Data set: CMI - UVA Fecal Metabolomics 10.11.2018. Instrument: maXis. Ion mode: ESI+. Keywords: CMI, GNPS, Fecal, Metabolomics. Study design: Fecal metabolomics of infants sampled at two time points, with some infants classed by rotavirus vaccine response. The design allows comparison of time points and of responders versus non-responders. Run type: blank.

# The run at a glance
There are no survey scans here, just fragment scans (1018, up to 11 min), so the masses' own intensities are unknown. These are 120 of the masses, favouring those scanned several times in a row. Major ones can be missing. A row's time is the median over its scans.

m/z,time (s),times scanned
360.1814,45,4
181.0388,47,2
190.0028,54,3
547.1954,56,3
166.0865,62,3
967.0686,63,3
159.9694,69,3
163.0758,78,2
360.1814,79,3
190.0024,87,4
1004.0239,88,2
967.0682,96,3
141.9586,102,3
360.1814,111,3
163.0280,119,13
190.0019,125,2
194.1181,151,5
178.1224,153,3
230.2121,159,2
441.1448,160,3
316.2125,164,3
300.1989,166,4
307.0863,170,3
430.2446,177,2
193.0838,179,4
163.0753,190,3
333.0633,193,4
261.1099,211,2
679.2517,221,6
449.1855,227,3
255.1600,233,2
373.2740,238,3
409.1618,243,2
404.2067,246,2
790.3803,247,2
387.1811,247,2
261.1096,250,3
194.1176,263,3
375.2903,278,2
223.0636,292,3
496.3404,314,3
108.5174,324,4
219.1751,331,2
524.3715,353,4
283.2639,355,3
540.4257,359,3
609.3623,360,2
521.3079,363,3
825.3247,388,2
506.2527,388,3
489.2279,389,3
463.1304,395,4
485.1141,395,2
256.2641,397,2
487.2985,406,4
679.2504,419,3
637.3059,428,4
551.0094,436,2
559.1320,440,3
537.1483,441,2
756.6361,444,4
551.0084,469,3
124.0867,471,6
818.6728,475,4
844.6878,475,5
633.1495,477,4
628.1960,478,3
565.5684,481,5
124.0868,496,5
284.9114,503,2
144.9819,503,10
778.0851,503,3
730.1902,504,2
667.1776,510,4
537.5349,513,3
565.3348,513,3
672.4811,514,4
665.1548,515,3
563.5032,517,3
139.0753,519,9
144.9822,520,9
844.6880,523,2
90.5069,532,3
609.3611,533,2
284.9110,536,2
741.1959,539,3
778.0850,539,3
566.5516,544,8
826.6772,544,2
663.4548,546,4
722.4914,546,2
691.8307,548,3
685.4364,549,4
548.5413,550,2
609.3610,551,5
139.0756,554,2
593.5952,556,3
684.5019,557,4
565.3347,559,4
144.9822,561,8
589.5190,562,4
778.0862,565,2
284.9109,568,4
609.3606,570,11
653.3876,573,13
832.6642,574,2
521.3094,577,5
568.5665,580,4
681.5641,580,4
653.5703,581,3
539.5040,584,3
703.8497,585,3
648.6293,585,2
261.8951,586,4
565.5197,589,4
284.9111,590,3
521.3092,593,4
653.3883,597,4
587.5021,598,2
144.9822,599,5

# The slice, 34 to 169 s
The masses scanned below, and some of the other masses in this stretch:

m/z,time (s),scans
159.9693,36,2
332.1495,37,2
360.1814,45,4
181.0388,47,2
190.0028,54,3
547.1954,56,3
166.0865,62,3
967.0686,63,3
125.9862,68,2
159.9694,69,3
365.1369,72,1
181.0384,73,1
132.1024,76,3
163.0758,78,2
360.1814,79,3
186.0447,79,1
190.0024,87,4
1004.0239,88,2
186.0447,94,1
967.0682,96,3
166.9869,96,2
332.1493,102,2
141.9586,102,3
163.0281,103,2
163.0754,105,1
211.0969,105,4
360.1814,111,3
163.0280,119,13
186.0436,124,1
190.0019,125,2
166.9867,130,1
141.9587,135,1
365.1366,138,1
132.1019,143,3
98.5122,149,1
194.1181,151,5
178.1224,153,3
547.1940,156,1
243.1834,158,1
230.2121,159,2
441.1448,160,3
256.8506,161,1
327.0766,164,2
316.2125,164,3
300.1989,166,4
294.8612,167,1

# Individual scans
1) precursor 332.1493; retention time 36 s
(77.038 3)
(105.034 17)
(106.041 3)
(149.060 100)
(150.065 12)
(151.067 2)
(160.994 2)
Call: Diethylene glycol dibenzoate, O=C(OCCOCCOC(=O)c1ccccc1)c1ccccc1; C18H18O5, [M+NH4]+. No standard was run.
Peak formulas, by exact mass:
105.034: C7H5O+ benzoyl
149.060: C9H9O2+
Candidates for C18H18O5 [M+NH4]+, with the chance of each:
Diethylene glycol dibenzoate, O=C(OCCOCCOC(=O)c1ccccc1)c1ccccc1 (0.96)
not listed (0.04)

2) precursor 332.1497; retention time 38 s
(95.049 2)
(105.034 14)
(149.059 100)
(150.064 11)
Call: Diethylene glycol dibenzoate, O=C(OCCOCCOC(=O)c1ccccc1)c1ccccc1; C18H18O5, [M+NH4]+. No standard was run.
Peak formulas, by exact mass:
105.034: C7H5O+ benzoyl
149.059: C9H9O2+
Candidates for C18H18O5 [M+NH4]+, with the chance of each:
Diethylene glycol dibenzoate, O=C(OCCOCCOC(=O)c1ccccc1)c1ccccc1 (0.97)
not listed (0.03)

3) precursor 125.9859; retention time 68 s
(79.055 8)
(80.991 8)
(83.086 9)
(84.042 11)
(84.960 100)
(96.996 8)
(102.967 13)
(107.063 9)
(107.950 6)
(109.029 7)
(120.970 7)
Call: Reads as magnesium adduct ion (MgC3H4NOS+).

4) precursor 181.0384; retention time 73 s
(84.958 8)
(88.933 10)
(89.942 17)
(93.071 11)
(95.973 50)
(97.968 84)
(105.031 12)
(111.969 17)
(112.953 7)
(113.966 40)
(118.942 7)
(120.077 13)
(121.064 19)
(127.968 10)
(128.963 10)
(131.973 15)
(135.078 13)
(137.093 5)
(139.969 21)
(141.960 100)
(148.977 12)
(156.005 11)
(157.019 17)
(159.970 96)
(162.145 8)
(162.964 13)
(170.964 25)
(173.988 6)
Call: Reads as inorganic or metal-containing ion.

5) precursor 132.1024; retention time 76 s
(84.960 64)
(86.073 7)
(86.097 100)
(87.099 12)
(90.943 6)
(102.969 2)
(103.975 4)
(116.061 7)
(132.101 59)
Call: Likely formula C6H13NO2 ([M+H]+, ion C6H14NO2+).
Peak formulas, by exact mass:
86.097: C5H12N+
132.101: precursor
Candidates for C6H13NO2 [M+H]+, with the chance of each:
Leucine, CC(C)CC(N)C(=O)O (0.48)
Isoleucine, CCC(C)C(N)C(=O)O (0.07)
not listed (0.45)

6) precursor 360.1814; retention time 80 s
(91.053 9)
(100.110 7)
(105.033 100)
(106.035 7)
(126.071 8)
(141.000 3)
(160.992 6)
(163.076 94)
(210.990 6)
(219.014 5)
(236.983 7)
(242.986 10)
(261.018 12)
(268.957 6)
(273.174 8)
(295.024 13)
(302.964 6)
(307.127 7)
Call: The ion is C20H26NO5+.
Peak formulas, by exact mass:
91.053: C7H7+
105.033: C7H5O+
163.076: C10H11O2+

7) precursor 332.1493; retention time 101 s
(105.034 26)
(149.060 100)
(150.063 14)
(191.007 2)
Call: [M+NH4]+ of C18H18O5; a weak lead is Diethylene glycol dibenzoate, O=C(OCCOCCOC(=O)c1ccccc1)c1ccccc1 or something close to it. This ion alone may not settle the call.
Peak formulas, by exact mass:
105.034: C7H5O+
149.060: C9H9O2+

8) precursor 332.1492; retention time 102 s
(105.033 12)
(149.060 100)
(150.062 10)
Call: Diethylene glycol dibenzoate, O=C(OCCOCCOC(=O)c1ccccc1)c1ccccc1; C18H18O5, [M+NH4]+. No standard was run. Likely class: Benzene and substituted derivatives.
Peak formulas, by exact mass:
105.033: C7H5O+ benzoyl
149.060: C9H9O2+
Candidates for C18H18O5 [M+NH4]+, with the chance of each:
Diethylene glycol dibenzoate, O=C(OCCOCCOC(=O)c1ccccc1)c1ccccc1 (0.97)
not listed (0.03)

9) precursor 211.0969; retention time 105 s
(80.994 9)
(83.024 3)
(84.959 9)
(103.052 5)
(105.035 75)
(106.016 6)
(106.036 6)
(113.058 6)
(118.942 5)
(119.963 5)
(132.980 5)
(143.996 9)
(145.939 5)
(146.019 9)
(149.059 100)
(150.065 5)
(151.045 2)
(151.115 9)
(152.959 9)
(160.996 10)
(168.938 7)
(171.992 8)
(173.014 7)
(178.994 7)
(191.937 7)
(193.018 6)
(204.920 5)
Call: Likely formula C11H14O4 ([M+H]+, ion C11H15O4+).
Peak formulas, by exact mass:
105.035: C7H5O+
149.059: C9H9O2+
Candidates for C11H14O4 [M+H]+, with the chance of each:
2-(2-Hydroxyethoxy)ethyl benzoate, O=C(OCCOCCO)c1ccccc1 (0.38)
2-(methoxymethoxy)ethyl benzoate, COCOCCOC(=O)c1ccccc1 (0.05)
not listed (0.57)

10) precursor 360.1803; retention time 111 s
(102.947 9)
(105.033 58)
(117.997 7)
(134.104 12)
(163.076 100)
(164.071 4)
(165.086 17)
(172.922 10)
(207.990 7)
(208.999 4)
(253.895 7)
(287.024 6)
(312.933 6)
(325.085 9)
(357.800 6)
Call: The ion is C20H26NO5+.
Peak formulas, by exact mass:
105.033: C7H5O+
163.076: C10H11O2+
164.071: C9H10NO2+

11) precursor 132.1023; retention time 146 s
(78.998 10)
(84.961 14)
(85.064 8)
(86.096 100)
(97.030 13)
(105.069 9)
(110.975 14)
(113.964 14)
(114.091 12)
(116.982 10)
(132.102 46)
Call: Likely formula C6H13NO2 ([M+H]+, ion C6H14NO2+).
Peak formulas, by exact mass:
85.064: C5H9O+
86.096: C5H12N+
114.091: C6H12NO+
132.102: precursor
Candidates for C6H13NO2 [M+H]+, with the chance of each:
Leucine, CC(C)CC(N)C(=O)O (0.47)
Isoleucine, CCC(C)C(N)C(=O)O (0.07)
not listed (0.46)

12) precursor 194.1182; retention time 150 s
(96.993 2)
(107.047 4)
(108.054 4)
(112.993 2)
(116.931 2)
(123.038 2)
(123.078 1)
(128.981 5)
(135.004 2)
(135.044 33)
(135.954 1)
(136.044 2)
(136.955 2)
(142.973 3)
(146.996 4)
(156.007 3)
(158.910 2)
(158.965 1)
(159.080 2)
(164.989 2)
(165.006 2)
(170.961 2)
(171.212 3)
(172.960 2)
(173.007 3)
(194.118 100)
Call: The ion is C11H16NO2+.
Peak formulas, by exact mass:
135.044: C8H7O2+
159.080: C11H11O+
194.118: precursor

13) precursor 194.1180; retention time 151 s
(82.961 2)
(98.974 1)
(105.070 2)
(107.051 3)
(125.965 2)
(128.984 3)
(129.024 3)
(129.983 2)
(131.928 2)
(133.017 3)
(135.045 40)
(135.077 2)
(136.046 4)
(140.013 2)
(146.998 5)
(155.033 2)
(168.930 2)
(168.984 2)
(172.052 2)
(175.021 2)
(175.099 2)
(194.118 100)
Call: The ion is C11H16NO2+.
Peak formulas, by exact mass:
105.070: C8H9+
135.045: C8H7O2+
194.118: precursor

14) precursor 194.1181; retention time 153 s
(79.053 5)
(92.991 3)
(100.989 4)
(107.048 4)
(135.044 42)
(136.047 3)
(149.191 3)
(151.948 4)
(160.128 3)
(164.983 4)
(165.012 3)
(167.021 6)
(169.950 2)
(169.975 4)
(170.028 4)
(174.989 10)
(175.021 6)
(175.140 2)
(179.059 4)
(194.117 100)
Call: The ion is C11H16NO2+.
Peak formulas, by exact mass:
135.044: C8H7O2+
194.117: precursor

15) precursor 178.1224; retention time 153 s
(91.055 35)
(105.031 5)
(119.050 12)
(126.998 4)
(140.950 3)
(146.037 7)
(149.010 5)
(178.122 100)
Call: The ion is C11H16NO+.
Peak formulas, by exact mass:
91.055: C7H7+
119.050: C8H7O+
178.122: precursor

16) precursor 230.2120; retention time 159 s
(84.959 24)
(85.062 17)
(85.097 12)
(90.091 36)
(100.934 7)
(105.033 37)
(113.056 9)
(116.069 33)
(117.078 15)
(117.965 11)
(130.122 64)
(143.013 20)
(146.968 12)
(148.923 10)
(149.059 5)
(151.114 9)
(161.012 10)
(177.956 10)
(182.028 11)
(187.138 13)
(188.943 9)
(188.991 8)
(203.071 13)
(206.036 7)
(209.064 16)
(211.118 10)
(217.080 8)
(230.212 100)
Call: Likely formula C13H27NO2 ([M+H]+, ion C13H28NO2+).

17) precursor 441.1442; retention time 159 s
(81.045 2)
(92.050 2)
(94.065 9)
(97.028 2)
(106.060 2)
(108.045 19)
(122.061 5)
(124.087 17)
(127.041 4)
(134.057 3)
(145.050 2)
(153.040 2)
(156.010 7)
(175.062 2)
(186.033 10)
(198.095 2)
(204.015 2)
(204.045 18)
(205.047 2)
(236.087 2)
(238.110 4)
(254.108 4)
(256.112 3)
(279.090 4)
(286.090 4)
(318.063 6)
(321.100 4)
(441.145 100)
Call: [M+H]+ of C18H24N4O7S, probably Cc1cc(C)nc(NS(=O)(=O)c2ccc(NC3OC(CO)C(O)C(O)C3O)cc2)n1.
Peak formulas, by exact mass:
81.045: C4H5N2+
92.050: C6H6N+
94.065: C6H8N+
97.028: C5H5O2+
108.045: C6H6NO+
122.061: C7H8NO+
124.087: C6H10N3+
127.041: C9H5N+•
134.057: C3H8N3O3+
175.062: C8H7N4O+
198.095: C10H16NOS+
204.015: C6H6NO7+
238.110: C9H20NO4S+
254.108: C9H20NO5S+
256.112: C11H18N3O2S+
441.145: precursor
Candidates for C18H24N4O7S [M+H]+, with the chance of each:
Cc1cc(C)nc(NS(=O)(=O)c2ccc(NC3OC(CO)C(O)C(O)C3O)cc2)n1 (0.73)
not listed (0.27)

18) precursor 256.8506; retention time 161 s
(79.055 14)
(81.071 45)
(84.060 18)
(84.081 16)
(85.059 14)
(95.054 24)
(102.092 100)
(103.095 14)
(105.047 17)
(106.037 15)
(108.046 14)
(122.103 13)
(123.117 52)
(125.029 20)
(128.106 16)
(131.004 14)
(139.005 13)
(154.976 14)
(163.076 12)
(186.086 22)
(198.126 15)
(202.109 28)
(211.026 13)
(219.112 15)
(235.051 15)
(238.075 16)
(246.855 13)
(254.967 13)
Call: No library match. No confident formula.

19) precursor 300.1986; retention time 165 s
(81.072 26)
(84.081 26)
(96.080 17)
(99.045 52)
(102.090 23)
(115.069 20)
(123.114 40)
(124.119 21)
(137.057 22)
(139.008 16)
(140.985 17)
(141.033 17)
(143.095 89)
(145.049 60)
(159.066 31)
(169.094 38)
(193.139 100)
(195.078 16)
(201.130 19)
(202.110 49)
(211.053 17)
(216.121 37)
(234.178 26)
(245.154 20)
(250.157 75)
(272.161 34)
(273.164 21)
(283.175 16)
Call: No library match. No confident formula. Fragments with one fitting formula: 99.045 C5H7O2+, 84.081 C5H10N+.

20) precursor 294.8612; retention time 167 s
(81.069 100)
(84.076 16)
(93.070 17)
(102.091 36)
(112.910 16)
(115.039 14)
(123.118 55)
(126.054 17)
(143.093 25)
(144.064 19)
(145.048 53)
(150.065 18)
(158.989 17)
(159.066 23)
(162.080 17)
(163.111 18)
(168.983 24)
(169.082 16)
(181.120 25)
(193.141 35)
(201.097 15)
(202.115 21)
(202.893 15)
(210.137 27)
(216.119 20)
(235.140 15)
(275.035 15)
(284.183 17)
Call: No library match. No confident formula. Fragments with one fitting formula: 93.070 C7H9+.

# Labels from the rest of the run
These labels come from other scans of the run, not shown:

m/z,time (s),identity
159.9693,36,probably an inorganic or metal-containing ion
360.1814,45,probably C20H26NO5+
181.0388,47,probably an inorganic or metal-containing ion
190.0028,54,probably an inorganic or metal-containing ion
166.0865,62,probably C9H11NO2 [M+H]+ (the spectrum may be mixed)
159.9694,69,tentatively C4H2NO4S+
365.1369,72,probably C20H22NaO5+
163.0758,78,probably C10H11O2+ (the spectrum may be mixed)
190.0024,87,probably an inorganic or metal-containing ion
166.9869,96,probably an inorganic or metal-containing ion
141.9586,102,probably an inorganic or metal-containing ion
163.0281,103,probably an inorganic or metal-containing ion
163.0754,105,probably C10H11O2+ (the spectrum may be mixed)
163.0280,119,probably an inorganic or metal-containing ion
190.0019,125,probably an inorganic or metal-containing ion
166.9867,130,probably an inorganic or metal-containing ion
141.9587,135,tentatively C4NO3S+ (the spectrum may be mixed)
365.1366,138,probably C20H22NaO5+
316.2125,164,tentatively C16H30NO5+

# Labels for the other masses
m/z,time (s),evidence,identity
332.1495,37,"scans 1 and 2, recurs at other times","Diethylene glycol dibenzoate, C18H18O5 [M+NH4]+, usually a lab contaminant (perhaps background, or a peak's tail)"
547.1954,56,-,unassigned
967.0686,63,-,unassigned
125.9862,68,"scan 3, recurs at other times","probably a magnesium adduct ion (perhaps background, or a peak's tail)"
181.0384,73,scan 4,probably an inorganic or metal-containing ion
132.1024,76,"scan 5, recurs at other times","probably C6H13NO2 [M+H]+ (perhaps background, or a peak's tail)"
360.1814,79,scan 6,C20H26NO5+
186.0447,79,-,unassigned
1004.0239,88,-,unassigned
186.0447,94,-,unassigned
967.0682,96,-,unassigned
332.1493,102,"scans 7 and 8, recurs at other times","Diethylene glycol dibenzoate, C18H18O5 [M+NH4]+, usually a lab contaminant (perhaps background, or a peak's tail)"
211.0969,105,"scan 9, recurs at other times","probably C11H14O4 [M+H]+ (perhaps background, or a peak's tail)"
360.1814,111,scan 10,C20H26NO5+
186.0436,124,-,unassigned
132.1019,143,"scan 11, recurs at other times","probably C6H13NO2 [M+H]+ (perhaps background, or a peak's tail)"
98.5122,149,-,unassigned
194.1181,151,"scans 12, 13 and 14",C11H16NO2+
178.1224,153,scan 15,C11H16NO+
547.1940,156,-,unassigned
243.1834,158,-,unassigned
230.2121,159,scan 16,probably C13H27NO2 [M+H]+
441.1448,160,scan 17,"likely Cc1cc(C)nc(NS(=O)(=O)c2ccc(NC3OC(CO)C(O)C(O)C3O)cc2)n1, C18H24N4O7S [M+H]+"
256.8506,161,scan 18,unassigned
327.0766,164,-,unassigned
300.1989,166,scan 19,unassigned
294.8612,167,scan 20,unassigned